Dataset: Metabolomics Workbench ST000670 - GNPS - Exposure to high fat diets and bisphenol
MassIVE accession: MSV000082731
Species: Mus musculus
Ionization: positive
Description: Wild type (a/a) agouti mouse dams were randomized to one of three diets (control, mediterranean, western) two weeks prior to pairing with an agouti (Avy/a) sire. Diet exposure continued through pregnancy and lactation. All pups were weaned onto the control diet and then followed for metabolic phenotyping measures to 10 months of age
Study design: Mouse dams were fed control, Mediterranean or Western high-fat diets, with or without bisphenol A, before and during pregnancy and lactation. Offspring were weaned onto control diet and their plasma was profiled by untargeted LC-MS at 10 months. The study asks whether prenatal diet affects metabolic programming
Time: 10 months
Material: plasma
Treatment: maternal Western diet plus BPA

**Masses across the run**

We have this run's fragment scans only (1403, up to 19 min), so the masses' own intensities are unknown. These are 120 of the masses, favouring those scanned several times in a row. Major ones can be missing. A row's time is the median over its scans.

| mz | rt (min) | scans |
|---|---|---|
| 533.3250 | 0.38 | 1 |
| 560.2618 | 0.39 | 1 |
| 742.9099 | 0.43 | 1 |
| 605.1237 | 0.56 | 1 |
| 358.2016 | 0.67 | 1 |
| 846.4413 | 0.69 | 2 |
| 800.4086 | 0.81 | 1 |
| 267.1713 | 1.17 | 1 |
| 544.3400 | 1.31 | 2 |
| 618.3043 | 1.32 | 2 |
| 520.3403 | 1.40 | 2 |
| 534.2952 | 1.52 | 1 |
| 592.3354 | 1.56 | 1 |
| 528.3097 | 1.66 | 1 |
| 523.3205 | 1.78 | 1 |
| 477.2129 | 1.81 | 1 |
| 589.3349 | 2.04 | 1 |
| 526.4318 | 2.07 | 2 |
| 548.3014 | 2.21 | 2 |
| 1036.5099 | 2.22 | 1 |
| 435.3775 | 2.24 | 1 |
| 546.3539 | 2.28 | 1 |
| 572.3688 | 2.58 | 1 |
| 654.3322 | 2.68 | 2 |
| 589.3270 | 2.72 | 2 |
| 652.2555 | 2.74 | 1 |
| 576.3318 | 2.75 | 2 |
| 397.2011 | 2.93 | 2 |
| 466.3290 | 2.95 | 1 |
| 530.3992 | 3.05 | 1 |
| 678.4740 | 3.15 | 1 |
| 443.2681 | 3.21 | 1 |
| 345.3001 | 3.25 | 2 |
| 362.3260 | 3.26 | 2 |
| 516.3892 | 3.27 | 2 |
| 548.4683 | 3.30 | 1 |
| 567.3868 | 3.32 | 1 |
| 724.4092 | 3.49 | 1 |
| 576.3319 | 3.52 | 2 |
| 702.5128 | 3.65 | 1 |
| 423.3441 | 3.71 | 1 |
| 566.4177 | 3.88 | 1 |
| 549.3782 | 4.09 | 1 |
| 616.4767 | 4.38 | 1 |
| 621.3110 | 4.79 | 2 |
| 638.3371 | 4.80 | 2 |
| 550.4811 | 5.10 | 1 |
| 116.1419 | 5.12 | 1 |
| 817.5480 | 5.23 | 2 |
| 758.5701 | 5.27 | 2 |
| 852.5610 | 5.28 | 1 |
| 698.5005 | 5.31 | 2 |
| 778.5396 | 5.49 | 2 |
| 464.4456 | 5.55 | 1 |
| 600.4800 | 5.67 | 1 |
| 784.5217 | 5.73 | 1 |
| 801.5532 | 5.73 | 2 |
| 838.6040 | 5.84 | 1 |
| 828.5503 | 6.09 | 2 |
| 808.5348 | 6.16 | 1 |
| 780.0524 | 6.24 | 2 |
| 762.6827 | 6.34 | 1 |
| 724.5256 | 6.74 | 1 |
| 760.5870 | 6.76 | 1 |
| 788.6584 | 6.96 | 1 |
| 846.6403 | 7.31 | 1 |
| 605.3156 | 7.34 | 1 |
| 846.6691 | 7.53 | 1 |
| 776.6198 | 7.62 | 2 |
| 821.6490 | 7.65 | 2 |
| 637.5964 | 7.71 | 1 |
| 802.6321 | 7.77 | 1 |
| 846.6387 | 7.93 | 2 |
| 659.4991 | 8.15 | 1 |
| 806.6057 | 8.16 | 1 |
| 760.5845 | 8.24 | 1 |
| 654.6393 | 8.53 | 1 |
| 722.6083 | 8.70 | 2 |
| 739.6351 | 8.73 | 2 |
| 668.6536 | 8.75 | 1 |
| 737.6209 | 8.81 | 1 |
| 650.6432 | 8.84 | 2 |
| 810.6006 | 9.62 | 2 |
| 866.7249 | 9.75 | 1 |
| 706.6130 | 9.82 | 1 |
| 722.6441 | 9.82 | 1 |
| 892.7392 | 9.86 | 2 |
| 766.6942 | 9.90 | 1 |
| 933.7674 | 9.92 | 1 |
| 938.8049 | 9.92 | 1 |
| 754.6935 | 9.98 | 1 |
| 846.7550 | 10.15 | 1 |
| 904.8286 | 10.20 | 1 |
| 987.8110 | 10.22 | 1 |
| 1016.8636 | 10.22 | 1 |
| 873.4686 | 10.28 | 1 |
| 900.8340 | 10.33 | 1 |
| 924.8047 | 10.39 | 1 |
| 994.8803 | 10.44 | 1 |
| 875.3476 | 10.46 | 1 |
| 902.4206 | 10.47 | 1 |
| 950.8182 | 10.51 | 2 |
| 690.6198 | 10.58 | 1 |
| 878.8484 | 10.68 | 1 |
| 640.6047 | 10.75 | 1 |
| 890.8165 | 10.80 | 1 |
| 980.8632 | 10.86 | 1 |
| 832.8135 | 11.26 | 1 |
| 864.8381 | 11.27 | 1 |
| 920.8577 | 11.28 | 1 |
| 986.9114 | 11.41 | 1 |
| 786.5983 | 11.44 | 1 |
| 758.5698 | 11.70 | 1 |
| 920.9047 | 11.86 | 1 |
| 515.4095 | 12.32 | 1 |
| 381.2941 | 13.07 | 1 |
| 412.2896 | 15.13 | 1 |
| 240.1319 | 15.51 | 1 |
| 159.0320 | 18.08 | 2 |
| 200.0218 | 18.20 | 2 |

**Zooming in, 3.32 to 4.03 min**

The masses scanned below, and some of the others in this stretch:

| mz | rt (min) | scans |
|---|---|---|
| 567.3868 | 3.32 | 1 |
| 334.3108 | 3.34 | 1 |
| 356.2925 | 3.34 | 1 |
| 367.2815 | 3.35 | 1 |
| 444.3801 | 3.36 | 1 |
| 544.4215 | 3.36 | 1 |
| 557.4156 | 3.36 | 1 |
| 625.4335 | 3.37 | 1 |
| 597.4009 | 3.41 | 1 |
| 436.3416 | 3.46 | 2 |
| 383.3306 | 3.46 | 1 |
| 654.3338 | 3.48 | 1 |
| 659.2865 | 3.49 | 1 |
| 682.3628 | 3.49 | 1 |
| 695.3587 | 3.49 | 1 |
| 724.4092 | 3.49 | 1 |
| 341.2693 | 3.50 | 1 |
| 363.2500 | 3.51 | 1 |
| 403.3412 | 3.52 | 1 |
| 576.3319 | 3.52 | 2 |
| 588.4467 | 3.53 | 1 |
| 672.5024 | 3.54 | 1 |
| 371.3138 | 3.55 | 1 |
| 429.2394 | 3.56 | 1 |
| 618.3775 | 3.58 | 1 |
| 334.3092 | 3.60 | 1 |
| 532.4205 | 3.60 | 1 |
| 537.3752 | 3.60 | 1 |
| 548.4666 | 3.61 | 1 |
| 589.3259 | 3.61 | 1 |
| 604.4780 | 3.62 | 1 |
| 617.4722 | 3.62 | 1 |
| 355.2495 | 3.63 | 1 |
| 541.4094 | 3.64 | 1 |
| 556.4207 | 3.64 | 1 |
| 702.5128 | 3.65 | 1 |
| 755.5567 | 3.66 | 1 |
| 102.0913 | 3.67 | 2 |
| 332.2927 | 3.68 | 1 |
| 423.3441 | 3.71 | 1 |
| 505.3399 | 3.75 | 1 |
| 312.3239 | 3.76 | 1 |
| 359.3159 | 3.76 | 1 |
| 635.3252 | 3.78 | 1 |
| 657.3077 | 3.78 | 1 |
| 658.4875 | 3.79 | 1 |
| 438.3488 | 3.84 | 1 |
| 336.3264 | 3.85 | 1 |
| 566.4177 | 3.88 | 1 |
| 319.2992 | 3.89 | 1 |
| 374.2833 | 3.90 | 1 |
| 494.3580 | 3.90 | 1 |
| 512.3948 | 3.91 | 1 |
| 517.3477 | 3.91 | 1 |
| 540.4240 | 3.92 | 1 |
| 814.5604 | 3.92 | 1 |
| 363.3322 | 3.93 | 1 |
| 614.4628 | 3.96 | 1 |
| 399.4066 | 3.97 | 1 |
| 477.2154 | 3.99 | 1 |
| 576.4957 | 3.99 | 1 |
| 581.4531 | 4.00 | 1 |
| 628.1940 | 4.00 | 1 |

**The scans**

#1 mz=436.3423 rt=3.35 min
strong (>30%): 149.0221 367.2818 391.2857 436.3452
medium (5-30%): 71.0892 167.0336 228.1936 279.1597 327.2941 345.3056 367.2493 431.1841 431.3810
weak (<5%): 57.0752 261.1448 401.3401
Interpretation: Likely formula C26H42O4 ([M+NH4]+, ion C26H46NO4+). Class: Benzene and substituted derivatives. This scan alone may not settle the call.
Annotated peaks: 167.0336 C8H7O4+; 279.1597 C16H23O4+; 367.2818 C22H39O4+; 391.2857 C24H39O4+; 436.3452 precursor

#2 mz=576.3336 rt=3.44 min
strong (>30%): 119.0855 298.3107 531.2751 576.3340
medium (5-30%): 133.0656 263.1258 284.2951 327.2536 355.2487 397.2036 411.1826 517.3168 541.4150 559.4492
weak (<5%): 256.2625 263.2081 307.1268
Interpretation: Neutral losses: C2H7N to 531.2751. By mass alone: 119.0855 C9H11+.

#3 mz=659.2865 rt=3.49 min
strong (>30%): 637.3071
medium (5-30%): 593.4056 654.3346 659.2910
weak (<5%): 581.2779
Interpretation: Best ion formula, uncertain: C33H50NaO8P2+. Some main peaks are unassigned, so the spectrum may be mixed.

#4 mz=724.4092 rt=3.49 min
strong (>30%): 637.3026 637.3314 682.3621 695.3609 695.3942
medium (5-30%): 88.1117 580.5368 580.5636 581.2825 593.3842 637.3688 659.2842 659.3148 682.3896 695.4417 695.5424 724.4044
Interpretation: Neutral losses: C3H6 to 682.3621. By mass alone: 88.1117 C5H14N+.

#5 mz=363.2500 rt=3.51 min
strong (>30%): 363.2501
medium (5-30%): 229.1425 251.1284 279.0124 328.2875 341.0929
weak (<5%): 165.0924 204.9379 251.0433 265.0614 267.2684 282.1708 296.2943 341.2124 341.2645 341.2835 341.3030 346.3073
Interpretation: Composition C20H36NaO4+; not identified further. Another ion of the same compound would help confirm this.

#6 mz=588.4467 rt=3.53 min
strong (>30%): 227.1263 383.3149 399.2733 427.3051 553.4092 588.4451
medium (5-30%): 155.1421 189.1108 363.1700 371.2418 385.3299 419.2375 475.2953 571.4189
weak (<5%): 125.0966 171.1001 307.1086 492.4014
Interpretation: Best ion formula, uncertain: C32H62NO8+.
Annotated peaks: 125.0966 C8H13O+; 155.1421 C10H19O+; 227.1263 C12H19O4+; 371.2418 C20H35O6+; 383.3149 C23H43O4+; 385.3299 C23H45O4+; 399.2733 C22H39O6+; 427.3051 C24H43O6+; 553.4092 C32H57O7+; 571.4189 C32H59O8+; 588.4451 precursor

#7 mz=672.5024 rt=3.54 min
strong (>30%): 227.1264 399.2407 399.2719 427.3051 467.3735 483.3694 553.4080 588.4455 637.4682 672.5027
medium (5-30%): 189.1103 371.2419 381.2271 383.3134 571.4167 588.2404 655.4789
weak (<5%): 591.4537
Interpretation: Ranked ion formulas (unconfirmed): C37H70NO9+ 0.54. If right, neutral C37H66O9, [M+NH4]+. Under C37H70NO9+: assigned product ions: 655.4789 C37H67O9+, 637.4682 C37H65O8+, 588.4455 C32H62NO8+, 571.4167 C32H59O8+, 553.4080 C32H57O7+, 483.3694 C28H51O6+, 467.3735 C28H51O5+, 427.3051 C24H43O6+, 399.2719 C22H39O6+, 399.2407 C21H35O7+, 383.3134 C23H43O4+, 371.2419 C20H35O6+, 227.1264 C12H19O4+. Neutral losses: H2O + NH3 to 637.4682.

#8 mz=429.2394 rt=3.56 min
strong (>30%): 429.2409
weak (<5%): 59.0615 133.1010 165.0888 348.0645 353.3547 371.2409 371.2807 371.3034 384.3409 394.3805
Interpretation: By mass alone: 133.1010 C10H13+, 59.0615 C2H7N2+.

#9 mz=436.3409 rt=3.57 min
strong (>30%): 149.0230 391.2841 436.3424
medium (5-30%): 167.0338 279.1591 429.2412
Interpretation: Likely formula C26H42O4 ([M+NH4]+, ion C26H46NO4+). Class: Benzene and substituted derivatives.
Annotated peaks: 149.0230 C8H5O3+; 167.0338 C8H7O4+; 279.1591 C16H23O4+; 391.2841 C24H39O4+; 436.3424 precursor

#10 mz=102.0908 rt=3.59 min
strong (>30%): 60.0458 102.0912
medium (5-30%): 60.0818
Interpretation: Best ion formula, uncertain: C5H12NO+.

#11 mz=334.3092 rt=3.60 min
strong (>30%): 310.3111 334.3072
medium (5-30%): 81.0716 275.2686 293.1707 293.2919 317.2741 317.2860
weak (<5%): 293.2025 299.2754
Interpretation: Best ion formula, uncertain: C22H40NO+. This scan alone may not settle the call.

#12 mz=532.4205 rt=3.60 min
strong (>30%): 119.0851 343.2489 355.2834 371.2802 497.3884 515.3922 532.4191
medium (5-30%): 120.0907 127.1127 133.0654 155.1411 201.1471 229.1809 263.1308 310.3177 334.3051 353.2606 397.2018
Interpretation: Composition C29H58NO7+; not identified further. Class: Glycerolipids.
Annotated peaks: 119.0851 C9H11+; 127.1127 C8H15O+; 133.0654 C9H9O+; 229.1809 C13H25O3+; 343.2489 C19H35O5+; 355.2834 C21H39O4+; 371.2802 C21H39O5+; 515.3922 C29H55O7+; 532.4191 precursor

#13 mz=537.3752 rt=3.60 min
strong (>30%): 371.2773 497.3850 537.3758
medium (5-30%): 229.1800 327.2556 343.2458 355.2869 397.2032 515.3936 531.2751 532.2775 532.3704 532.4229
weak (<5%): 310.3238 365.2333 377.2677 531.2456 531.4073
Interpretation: Best ion formula, uncertain: C29H54NaO7+.
Annotated peaks: 229.1800 C13H25O3+; 327.2556 C19H35O4+; 355.2869 C21H39O4+; 377.2677 C21H38NaO4+; 537.3758 precursor

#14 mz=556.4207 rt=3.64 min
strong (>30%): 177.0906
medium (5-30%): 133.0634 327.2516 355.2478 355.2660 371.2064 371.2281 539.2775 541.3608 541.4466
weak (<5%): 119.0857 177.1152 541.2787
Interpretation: Ranked ion formulas (unconfirmed): C31H58NO7+ 0.31.

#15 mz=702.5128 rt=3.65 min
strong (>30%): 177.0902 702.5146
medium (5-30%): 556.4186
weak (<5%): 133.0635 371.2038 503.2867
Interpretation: [M+H]+ of C39H67N5O6; probably Soblidotin, CCC(C)C(C(CC(=O)N1CCCC1C(OC)C(C)C(=O)NCCc1ccccc1)OC)N(C)C(=O)C(NC(=O)C(C(C)C)N(C)C)C(C)C or a near isomer. This scan alone may not settle the call.
Annotated peaks: 177.0902 C11H13O2+; 371.2038 C26H27O2+; 503.2867 C26H39N4O6+; 702.5146 precursor
Chance of each structure for C39H67N5O6 [M+H]+: 10% Soblidotin, CCC(C)C(C(CC(=O)N1CCCC1C(OC)C(C)C(=O)NCCc1ccccc1)OC)N(C)C(=O)C(NC(=O)C(C(C)C)N(C)C)C(C)C; 90% not listed

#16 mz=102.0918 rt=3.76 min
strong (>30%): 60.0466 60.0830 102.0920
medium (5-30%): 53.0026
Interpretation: Best ion formula, uncertain: C5H12NO+.

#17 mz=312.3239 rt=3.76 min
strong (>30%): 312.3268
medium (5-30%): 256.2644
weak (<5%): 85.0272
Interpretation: Best ion formula, uncertain: C20H42NO+. This scan alone may not settle the call.
Annotated peaks: 256.2644 C16H34NO+; 312.3268 precursor

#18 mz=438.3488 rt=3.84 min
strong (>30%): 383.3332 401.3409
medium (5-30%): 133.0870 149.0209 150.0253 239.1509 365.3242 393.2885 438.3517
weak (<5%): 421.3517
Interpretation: Ranked ion formulas (unconfirmed): C28H44N3O+ 0.21.

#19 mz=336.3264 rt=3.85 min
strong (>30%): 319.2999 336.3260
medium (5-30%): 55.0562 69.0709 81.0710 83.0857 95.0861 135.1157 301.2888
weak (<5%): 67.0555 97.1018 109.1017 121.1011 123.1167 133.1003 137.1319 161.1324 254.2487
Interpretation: Composition C22H42NO+; not identified further.
Annotated peaks: 67.0555 C5H7+; 69.0709 C5H9+; 81.0710 C6H9+; 83.0857 C6H11+; 95.0861 C7H11+; 97.1018 C7H13+; 109.1017 C8H13+; 121.1011 C9H13+; 123.1167 C9H15+; 133.1003 C10H13+; 137.1319 C10H17+; 161.1324 C12H17+; 254.2487 C16H32NO+; 301.2888 C22H37+; 319.2999 C22H39O+; 336.3260 precursor

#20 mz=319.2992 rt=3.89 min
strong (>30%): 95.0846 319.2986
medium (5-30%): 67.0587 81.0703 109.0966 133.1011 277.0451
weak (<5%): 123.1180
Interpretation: Likely formula C22H38O ([M+H]+, ion C22H39O+).
Annotated peaks: 81.0703 C6H9+; 95.0846 C7H11+; 123.1180 C9H15+; 133.1011 C10H13+; 319.2986 precursor
Chance of each structure for C22H38O [M+H]+: 22% docosa-13,16,19-trienal, CCC=CCC=CCC=CCCCCCCCCCCCC=O; 78% not listed

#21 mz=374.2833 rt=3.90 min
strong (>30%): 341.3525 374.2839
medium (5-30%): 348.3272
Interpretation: Best ion formula, uncertain: C22H41KNO+. Another ion of the same compound would help confirm this. Some main peaks are unassigned, so the spectrum may be mixed.

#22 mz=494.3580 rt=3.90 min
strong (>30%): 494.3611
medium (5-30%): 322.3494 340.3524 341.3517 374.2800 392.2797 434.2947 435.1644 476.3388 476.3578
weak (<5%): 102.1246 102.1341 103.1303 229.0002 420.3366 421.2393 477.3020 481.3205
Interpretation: Best ion formula, uncertain: C25H53NO6P+. This scan alone may not settle the call.

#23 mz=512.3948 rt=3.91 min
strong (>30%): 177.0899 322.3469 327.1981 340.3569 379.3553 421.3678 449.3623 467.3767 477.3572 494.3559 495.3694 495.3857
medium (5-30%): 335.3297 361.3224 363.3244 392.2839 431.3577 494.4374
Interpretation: Best ion formula, uncertain: C29H54NO6+.
Annotated peaks: 177.0899 C11H13O2+; 322.3469 C22H44N+; 335.3297 C23H43O+; 340.3569 C22H46NO+; 363.3244 C24H43O2+; 379.3553 C25H47O2+; 421.3678 C27H49O3+; 449.3623 C28H49O4+; 467.3767 C28H51O5+; 477.3572 C29H49O5+; 495.3694 C29H51O6+

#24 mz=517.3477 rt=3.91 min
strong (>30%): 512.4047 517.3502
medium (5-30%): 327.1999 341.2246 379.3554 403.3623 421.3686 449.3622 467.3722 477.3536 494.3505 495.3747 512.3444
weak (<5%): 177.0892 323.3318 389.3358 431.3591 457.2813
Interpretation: Best ion formula, uncertain: C29H50NaO6+. Another ion of the same compound would help confirm this.

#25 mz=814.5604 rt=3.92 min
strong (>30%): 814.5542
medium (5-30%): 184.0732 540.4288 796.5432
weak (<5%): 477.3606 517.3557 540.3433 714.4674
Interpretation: Likely formula C44H80NO10P ([M+H]+, ion C44H81NO10P+). Class: Glycerophospholipids.
Annotated peaks: 184.0732 C5H15NO4P+; 477.3606 C29H49O5+; 517.3557 C31H49O6+; 540.3433 C29H51NO6P+; 540.4288 C31H58NO6+; 714.4674 C38H69NO9P+; 814.5542 precursor

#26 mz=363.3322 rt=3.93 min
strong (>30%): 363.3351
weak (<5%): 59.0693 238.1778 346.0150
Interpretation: Best ion formula, uncertain: C21H44N2NaO+. Another ion of the same compound would help confirm this.

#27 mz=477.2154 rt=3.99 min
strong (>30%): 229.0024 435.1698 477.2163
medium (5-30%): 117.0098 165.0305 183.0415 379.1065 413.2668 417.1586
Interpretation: Best ion formula, uncertain: C22H39O7P2+.
Annotated peaks: 165.0305 C5H10O4P+; 229.0024 C5H11O6P2+; 379.1065 C15H25O7P2+; 417.1586 C19H31O6P2+; 435.1698 C19H33O7P2+; 477.2163 precursor

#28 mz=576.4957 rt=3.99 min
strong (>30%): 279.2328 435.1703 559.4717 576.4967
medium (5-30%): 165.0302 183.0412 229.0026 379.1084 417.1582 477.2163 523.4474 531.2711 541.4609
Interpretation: Likely formula C36H62O4 ([M+NH4]+, ion C36H66NO4+).
Annotated peaks: 279.2328 C18H31O2+; 523.4474 C36H59O2+; 541.4609 C36H61O3+; 559.4717 C36H63O4+; 576.4967 precursor

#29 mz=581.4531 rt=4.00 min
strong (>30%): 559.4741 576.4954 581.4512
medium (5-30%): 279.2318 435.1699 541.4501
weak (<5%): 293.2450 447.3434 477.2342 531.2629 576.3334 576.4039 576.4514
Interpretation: Appears at about the same time as scan 28, and the two masses fit one molecule, C36H62O4, as [M+NH4]+ there and [M+Na]+ here. So this ion is probably C36H62NaO4+.

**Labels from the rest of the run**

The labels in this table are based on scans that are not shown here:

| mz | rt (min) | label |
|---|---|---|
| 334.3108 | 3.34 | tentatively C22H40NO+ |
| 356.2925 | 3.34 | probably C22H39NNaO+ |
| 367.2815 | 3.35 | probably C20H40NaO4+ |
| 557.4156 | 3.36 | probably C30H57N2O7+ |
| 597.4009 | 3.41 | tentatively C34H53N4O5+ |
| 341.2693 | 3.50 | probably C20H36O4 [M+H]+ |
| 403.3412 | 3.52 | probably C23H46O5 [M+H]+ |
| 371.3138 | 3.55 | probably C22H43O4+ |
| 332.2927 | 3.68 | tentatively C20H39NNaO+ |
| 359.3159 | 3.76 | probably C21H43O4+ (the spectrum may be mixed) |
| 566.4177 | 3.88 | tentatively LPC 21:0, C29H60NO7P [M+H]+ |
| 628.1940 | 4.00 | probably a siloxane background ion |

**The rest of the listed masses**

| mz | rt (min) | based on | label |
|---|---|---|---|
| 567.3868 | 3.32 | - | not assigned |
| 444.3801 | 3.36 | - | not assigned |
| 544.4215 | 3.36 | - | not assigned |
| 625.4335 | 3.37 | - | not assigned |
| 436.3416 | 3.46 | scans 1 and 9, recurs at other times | probably C26H42O4 [M+NH4]+ (perhaps background, or a peak's tail) |
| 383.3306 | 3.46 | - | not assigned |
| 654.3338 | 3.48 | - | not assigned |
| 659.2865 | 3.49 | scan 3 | tentatively C33H50NaO8P2+ (the spectrum may be mixed) |
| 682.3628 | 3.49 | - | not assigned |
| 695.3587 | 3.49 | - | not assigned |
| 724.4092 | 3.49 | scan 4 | not assigned |
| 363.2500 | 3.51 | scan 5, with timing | probably [M+Na]+ of the molecule that gives 341.2693 (C20H36O4) |
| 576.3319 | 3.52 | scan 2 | not assigned |
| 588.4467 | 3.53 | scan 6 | tentatively C32H62NO8+ |
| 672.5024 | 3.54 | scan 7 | not assigned |
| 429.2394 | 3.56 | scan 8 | not assigned |
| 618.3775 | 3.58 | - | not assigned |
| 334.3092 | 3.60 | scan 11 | tentatively C22H40NO+ |
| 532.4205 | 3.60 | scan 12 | C29H58NO7+ |
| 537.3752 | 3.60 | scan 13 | tentatively C29H54NaO7+ |
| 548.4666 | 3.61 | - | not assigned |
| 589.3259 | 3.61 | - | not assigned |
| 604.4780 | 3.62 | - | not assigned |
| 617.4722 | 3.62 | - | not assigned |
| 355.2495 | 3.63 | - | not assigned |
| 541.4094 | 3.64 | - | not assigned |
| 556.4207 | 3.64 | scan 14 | not assigned |
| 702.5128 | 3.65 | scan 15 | likely Soblidotin or an isomer, C39H67N5O6 [M+H]+ |
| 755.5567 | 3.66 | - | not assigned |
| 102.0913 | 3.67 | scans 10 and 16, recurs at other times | tentatively C5H12NO+ (perhaps background, or a peak's tail) |
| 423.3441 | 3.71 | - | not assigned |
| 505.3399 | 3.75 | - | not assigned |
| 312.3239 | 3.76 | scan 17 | tentatively C20H42NO+ |
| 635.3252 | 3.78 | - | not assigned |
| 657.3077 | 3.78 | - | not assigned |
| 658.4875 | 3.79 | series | probably an ethoxylated polymer, one of a series with steps of C2H4O |
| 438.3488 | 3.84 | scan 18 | not assigned |
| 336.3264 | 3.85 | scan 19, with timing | probably [M+NH4]+ of the molecule that gives 319.2992 (C22H38O) |
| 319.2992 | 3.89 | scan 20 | probably C22H38O [M+H]+ |
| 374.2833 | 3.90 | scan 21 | tentatively C22H41KNO+ (the spectrum may be mixed) |
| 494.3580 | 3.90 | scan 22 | tentatively C25H53NO6P+ |
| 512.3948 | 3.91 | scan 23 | tentatively C29H54NO6+ |
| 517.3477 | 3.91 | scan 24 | tentatively C29H50NaO6+ |
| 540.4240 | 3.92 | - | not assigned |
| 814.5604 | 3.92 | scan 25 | probably C44H80NO10P [M+H]+ |
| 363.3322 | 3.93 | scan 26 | tentatively C21H44N2NaO+ |
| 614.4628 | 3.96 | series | probably an ethoxylated polymer, one of a series with steps of C2H4O |
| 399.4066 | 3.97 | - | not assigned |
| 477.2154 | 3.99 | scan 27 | tentatively C22H39O7P2+ |
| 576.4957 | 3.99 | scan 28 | probably C36H62O4 [M+NH4]+ |
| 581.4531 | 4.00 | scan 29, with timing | probably [M+Na]+ of the molecule that gives 576.4957 (C36H62O4) |

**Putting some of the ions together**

- At 3.50 min, 2 masses probably come from one molecule, C20H36O4: 341.2693 [M+H]+ and 363.2500 [M+Na]+.
- At 3.89 min, 2 masses probably come from one molecule, C22H38O: 319.2992 [M+H]+ and 336.3264 [M+NH4]+.
- At 3.99 min, 2 masses probably come from one molecule, C36H62O4: 576.4957 [M+NH4]+ and 581.4531 [M+Na]+.